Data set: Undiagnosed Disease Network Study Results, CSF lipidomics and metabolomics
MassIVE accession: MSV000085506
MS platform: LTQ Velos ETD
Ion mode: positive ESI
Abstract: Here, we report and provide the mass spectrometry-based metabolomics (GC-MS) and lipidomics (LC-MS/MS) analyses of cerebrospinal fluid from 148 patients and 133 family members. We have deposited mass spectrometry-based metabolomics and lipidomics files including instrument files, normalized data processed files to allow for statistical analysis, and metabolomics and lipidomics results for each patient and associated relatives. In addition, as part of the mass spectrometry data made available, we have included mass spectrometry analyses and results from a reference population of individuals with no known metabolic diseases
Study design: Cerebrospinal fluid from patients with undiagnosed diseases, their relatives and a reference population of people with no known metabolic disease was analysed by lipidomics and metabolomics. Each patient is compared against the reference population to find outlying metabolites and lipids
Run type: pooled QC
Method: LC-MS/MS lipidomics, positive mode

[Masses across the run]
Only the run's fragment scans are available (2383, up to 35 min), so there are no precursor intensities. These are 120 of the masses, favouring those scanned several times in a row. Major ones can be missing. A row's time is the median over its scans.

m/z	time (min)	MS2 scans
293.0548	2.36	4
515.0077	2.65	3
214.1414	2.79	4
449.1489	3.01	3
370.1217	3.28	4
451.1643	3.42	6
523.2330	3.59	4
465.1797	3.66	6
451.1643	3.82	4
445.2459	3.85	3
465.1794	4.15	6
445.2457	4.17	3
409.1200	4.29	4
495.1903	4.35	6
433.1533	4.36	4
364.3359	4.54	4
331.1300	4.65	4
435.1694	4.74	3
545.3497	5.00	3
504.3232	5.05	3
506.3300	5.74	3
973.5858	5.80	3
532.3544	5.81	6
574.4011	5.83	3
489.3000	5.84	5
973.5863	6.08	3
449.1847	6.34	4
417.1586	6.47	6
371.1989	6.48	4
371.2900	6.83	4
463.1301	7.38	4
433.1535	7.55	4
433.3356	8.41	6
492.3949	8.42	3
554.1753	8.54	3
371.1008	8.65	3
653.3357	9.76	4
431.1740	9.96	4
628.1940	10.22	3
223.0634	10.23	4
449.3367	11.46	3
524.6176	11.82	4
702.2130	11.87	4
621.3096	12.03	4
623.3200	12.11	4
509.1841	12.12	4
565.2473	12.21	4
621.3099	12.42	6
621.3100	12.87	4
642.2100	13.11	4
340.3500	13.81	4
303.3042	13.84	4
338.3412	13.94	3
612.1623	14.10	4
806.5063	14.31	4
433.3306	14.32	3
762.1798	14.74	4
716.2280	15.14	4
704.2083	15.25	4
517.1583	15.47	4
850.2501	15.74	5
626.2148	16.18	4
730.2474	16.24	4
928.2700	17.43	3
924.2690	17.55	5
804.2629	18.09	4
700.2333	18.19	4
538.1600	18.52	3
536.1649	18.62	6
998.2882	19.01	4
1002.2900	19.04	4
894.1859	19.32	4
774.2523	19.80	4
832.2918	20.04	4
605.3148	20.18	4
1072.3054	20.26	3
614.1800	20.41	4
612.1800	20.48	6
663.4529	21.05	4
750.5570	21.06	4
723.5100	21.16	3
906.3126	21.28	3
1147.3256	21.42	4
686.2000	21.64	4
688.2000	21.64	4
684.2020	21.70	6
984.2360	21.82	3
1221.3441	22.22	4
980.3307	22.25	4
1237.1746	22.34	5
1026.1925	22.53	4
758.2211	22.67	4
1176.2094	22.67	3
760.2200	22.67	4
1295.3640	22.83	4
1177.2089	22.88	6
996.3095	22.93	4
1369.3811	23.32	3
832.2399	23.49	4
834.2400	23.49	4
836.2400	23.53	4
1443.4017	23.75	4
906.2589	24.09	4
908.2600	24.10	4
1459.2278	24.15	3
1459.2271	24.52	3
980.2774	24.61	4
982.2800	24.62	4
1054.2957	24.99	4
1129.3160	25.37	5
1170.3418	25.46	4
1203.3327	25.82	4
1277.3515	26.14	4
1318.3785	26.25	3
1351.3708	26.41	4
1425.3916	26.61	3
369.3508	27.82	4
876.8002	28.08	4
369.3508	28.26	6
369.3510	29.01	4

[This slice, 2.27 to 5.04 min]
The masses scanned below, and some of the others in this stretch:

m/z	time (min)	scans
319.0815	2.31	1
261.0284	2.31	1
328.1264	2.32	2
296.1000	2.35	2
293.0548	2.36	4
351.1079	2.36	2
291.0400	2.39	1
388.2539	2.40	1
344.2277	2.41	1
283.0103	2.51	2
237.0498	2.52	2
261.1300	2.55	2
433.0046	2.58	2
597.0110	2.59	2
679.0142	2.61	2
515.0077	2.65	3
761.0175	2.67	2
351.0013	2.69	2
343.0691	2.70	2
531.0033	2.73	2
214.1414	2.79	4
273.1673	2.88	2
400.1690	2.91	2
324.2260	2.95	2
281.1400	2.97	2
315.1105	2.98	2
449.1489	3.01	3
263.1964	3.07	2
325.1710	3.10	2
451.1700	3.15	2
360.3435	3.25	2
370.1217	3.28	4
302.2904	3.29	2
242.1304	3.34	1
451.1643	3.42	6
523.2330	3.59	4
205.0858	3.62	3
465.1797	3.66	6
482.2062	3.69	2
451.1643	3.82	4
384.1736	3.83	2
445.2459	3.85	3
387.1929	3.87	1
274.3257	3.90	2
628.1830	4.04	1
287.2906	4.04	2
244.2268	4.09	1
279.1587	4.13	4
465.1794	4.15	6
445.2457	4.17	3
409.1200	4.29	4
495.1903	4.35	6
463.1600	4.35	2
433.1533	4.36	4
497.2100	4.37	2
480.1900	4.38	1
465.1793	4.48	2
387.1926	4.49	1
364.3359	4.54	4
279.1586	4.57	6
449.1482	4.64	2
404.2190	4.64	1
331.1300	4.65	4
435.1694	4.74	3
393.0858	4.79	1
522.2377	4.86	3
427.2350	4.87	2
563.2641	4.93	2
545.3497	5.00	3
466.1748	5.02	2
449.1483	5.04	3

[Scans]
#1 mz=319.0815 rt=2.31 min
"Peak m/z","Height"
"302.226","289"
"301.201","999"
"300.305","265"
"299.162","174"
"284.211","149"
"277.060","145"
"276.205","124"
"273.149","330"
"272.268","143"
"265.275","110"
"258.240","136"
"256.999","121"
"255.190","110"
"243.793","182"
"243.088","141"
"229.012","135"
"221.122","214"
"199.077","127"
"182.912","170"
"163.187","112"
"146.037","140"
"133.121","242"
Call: Best ion formula, uncertain: C16H15O7+. Some main peaks are unassigned, so the spectrum may be mixed.

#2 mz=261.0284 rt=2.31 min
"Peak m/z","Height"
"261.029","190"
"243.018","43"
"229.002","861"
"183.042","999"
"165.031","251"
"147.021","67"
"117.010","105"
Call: Likely metal adduct ion. Estimated probability 0.72.

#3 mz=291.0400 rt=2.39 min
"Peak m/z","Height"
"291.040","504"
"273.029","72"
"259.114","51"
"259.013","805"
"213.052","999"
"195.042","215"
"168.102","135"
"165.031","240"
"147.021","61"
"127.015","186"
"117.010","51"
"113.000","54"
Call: Likely metal adduct ion. Estimated probability 0.50.

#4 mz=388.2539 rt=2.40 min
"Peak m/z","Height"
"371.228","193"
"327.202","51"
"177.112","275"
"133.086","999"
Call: C16H34O9, seen as [M+NH4]+; assigned to Octaethylene glycol, OCCOCCOCCOCCOCCOCCOCCOCCO. Estimated probability 0.92. Likely class: Organooxygen compounds.
Peaks:
  371.228 = C16H35O9+
  327.202 = C14H31O8+ (piece *OCCOCCOCCOCCOCCOCCOCCO)
  177.112 = C8H17O4+ (piece *CCOCCOCCOCCO)
  133.086 = C6H13O3+ (piece *CCOCCOCCO)
Possible structures for C16H34O9 [M+NH4]+ (probability):
  Octaethylene glycol, OCCOCCOCCOCCOCCOCCOCCOCCO, p=92%
  none of these, p=8%

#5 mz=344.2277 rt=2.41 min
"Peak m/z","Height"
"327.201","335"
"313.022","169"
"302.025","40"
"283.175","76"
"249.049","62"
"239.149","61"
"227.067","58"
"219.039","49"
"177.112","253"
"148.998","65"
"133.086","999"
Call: C14H30O8, seen as [M+NH4]+; assigned to heptaethylene glycol, OCCOCCOCCOCCOCCOCCOCCO. Estimated probability 0.96. Likely class: Organooxygen compounds.
Peaks:
  327.201 = C14H31O8+
  283.175 = C12H27O7+ (piece *OCCOCCOCCOCCOCCOCCO)
  239.149 = C10H23O6+ (piece *OCCOCCOCCOCCOCCO)
  177.112 = C8H17O4+ (piece *CCOCCOCCOCCO)
  133.086 = C6H13O3+ (piece *CCOCCOCCO)
Possible structures for C14H30O8 [M+NH4]+ (probability):
  heptaethylene glycol, OCCOCCOCCOCCOCCOCCOCCO, p=96%
  none of these, p=4%

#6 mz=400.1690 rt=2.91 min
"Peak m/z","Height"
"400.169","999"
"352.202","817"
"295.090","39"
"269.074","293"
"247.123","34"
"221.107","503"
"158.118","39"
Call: C21H25N3O3S, seen as [M+H]+. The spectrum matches Quetiapine Sulfoxide, [O-][S+]1c2ccccc2N=C(N2CCN(CCOCCO)CC2)c2ccccc21 (MSI level 2). No standard was run, so an isomer is possible. Compound class: Organoheterocyclic compounds / Benzothiazepines.
Peaks:
  400.169 = precursor
  352.202 = C21H26N3O2+
  295.090 = C17H15N2OS+
  269.074 = C15H13N2OS+
  247.123 = C17H15N2+
  221.107 = C15H13N2+
  158.118 = C8H16NO2+

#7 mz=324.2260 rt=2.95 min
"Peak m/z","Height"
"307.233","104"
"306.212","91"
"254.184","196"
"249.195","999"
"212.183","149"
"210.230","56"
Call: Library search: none. Formula candidates: C17H30N3O3+ 0.23. Losses from the precursor: C2H5NO2 to 249.195.

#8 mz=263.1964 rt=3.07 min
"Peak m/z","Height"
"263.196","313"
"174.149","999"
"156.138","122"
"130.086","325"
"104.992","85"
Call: Likely formula C12H26N2O4 ([M+H]+, ion C12H27N2O4+). Estimated probability 0.96.
Peaks:
  263.196 = precursor
  174.149 = C9H20NO2+
  156.138 = C9H18NO+
  130.086 = C6H12NO2+

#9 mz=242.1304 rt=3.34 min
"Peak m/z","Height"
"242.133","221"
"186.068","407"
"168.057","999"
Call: C13H20ClNO, seen as [M+H]+; assigned to threo-Dihydrobupropion, CC(NC(C)(C)C)C(O)c1cccc(Cl)c1. Estimated probability 0.97. Likely class: Benzene and substituted derivatives.
Peaks:
  242.133 = precursor
  186.068 = C9H13ClNO+ (piece *NC(C)C(O)c1cccc(Cl)c1)
  168.057 = C9H11ClN+
Possible structures for C13H20ClNO [M+H]+ (probability):
  threo-Dihydrobupropion, CC(NC(C)(C)C)C(O)c1cccc(Cl)c1, p=97%
  none of these, p=3%

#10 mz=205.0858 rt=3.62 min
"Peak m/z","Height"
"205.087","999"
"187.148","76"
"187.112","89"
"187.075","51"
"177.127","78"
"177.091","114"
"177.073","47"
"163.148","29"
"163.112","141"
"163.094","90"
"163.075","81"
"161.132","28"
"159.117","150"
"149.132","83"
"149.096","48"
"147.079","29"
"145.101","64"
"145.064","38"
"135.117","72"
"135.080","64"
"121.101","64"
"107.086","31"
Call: Best ion formula, uncertain: C12H13O3+. This scan alone may not settle the call.

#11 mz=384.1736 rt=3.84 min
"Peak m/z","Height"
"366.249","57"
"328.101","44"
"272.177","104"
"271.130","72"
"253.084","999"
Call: Likely Quetiapine, OCCOCCN1CCN(C2=Nc3ccccc3Sc3ccccc32)CC1 (C21H25N3O2S, [M+H]+). Estimated probability 0.71.
Peaks:
  272.177 = C16H22N3O+
Possible structures for C21H25N3O2S [M+H]+ (probability):
  Quetiapine, OCCOCCN1CCN(C2=Nc3ccccc3Sc3ccccc32)CC1, p=71%
  none of these, p=29%

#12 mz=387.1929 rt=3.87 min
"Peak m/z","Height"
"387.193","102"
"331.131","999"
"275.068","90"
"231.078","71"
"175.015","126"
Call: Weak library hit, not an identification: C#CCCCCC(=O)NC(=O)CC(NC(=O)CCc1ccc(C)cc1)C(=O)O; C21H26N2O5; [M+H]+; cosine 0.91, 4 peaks. Formula candidates: C19H32O6P+ 0.40; C21H27N2O5+ 0.14. Losses from the precursor: C4H8 to 331.131.

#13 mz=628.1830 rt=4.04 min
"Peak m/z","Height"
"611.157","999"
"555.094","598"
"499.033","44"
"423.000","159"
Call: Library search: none. Formula candidates: C22H34N3O18+ 0.54; C34H30NO11+ 0.25. If C22H34N3O18+: assigned ions: 611.157 C22H31N2O18+, 555.094 C18H23N2O18+, 499.033 C14H15N2O18+, 423.000 C8H11N2O18+. Losses from the precursor: NH3 to 611.157.

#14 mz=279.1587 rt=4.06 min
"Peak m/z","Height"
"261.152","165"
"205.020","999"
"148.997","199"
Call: Ion formula C16H23O4+; adduct and structure open. This scan alone may not settle the call. Some main peaks are unassigned, so the spectrum may be mixed.

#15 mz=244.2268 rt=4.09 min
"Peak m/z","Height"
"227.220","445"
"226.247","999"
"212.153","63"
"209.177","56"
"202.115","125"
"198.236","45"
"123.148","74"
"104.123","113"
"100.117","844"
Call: Best ion formula, uncertain: C14H30NO2+. Some main peaks are unassigned, so the spectrum may be mixed.

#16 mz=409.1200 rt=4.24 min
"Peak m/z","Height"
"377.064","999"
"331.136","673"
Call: Likely metal adduct ion. This scan alone may not settle the call. Estimated probability 0.79.

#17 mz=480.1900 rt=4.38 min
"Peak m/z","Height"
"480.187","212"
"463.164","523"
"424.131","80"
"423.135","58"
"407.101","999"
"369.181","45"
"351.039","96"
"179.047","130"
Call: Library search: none. Formula candidates: C27H27N3NaO4+ 0.24. Losses from the precursor: NH3 to 463.164.

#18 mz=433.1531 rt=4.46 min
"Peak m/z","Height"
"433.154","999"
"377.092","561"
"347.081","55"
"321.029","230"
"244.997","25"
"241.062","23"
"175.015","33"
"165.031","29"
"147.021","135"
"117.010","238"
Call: Best ion formula, uncertain: C19H31O7P2+. Estimated probability 0.54.
Peaks:
  433.154 = precursor
  377.092 = C15H23O7P2+
  347.081 = C14H21O6P2+
  321.029 = C11H15O7P2+
  244.997 = C5H11O7P2+
  241.062 = C11H14O4P+
  175.015 = C6H8O4P+
  165.031 = C5H10O4P+
  147.021 = C5H8O3P+
Possible structures for C19H30O7P2 [M+H]+ (probability):
  CC(C)(C)c1ccc(OP2(=O)OCC3(COP(=O)(O)C3)CO2)c(C(C)(C)C)c1 (in silico), p=16%
  none of these, p=84%

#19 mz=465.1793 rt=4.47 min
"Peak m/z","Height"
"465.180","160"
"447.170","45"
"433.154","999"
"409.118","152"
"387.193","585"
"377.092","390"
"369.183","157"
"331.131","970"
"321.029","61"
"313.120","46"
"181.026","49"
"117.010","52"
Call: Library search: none. No confident formula. Losses from the precursor: CH4O to 433.154, C4H8 to 409.118.

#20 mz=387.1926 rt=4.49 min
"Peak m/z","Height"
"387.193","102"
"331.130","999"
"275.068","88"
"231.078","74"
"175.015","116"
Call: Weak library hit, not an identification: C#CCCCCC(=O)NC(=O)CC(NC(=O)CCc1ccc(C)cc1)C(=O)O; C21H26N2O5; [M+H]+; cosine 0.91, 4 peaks. Formula candidates: C19H32O6P+ 0.36; C21H27N2O5+ 0.24. Losses from the precursor: C4H8 to 331.130.

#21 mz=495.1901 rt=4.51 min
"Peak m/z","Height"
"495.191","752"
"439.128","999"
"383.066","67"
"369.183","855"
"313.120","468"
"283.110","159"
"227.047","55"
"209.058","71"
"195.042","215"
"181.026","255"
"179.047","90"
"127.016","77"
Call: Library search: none. Formula candidates: C21H37O9P2+ 0.20. Losses from the precursor: C4H8 to 439.128.

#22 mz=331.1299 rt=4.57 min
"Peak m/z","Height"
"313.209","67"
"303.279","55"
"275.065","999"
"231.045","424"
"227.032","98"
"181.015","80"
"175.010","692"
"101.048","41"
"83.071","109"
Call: Best ion formula, uncertain: C17H19N2O5+. Estimated probability 0.68.
Peaks:
  275.065 = C13H11N2O5+
  227.032 = C13H7O4+

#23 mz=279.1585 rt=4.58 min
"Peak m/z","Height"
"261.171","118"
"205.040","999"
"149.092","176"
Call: Ion formula C16H23O4+; adduct and structure open. This scan alone may not settle the call. Some main peaks are unassigned, so the spectrum may be mixed.

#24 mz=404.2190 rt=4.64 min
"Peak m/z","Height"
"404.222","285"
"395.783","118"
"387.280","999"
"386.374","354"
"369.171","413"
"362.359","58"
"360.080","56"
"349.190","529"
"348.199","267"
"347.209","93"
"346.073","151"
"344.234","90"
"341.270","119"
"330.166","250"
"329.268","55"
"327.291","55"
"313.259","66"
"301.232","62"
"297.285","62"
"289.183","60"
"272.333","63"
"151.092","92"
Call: Best ion formula, uncertain: C22H26N7O+. This scan alone may not settle the call. Some main peaks are unassigned, so the spectrum may be mixed.

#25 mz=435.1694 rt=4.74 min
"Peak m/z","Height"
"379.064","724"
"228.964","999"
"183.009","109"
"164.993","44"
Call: Best ion formula, uncertain: C19H33O7P2+. This scan alone may not settle the call.

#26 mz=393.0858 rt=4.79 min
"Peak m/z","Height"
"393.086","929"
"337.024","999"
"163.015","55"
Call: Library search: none. Formula candidates: C16H17N4O6S+ 0.12. Losses from the precursor: C4H8 to 337.024.

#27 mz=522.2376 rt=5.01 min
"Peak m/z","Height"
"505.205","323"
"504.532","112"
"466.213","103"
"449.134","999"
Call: Best ion formula, uncertain: C32H32N3O4+. This scan alone may not settle the call.

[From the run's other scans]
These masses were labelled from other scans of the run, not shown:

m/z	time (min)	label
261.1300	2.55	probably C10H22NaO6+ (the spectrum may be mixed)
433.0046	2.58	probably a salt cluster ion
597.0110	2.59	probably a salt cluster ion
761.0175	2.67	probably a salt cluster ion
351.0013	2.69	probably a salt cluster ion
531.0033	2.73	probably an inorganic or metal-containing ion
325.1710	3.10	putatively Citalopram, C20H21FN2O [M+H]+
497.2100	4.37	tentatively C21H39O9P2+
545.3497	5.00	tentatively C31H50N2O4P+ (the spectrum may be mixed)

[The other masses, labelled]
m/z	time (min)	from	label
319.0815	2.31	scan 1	tentatively C16H15O7+ (the spectrum may be mixed)
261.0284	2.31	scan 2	probably a metal adduct ion
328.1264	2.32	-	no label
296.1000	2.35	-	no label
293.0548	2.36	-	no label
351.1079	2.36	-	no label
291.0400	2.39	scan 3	probably a metal adduct ion
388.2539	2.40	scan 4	Octaethylene glycol, C16H34O9 [M+NH4]+, usually a lab contaminant
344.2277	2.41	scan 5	heptaethylene glycol, C14H30O8 [M+NH4]+, usually a lab contaminant
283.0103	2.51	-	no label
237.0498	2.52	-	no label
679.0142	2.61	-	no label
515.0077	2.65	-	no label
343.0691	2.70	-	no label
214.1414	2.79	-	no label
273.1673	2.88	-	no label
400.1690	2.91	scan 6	putatively Quetiapine Sulfoxide, C21H25N3O3S [M+H]+
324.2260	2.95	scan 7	no label
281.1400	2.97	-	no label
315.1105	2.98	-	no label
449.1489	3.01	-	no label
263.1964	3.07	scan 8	probably C12H26N2O4 [M+H]+
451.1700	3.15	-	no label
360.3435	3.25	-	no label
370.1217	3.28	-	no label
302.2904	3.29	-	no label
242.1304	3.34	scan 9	threo-Dihydrobupropion, C13H20ClNO [M+H]+
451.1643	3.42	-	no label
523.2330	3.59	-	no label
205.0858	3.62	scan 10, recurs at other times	tentatively C12H13O3+ (perhaps background, or a peak's tail)
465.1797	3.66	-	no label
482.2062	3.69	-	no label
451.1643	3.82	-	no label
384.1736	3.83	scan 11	likely Quetiapine, C21H25N3O2S [M+H]+
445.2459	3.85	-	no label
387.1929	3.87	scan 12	no label
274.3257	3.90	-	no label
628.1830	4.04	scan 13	no label
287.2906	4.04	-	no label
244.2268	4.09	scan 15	tentatively C14H30NO2+ (the spectrum may be mixed)
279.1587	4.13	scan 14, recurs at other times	probably C16H23O4+ (the spectrum may be mixed) (perhaps background, or a peak's tail)
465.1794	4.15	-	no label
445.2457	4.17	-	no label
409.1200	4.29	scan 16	probably a metal adduct ion
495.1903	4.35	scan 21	no label
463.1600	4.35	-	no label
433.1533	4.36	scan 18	tentatively C19H31O7P2+
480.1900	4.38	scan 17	no label
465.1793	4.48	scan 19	no label
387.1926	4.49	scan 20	no label
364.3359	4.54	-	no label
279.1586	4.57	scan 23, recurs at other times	probably C16H23O4+ (the spectrum may be mixed) (perhaps background, or a peak's tail)
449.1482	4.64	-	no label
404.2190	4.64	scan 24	tentatively C22H26N7O+ (the spectrum may be mixed)
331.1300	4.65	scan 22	tentatively C17H19N2O5+
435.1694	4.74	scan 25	tentatively C19H33O7P2+
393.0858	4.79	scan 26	no label
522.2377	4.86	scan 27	tentatively C32H32N3O4+
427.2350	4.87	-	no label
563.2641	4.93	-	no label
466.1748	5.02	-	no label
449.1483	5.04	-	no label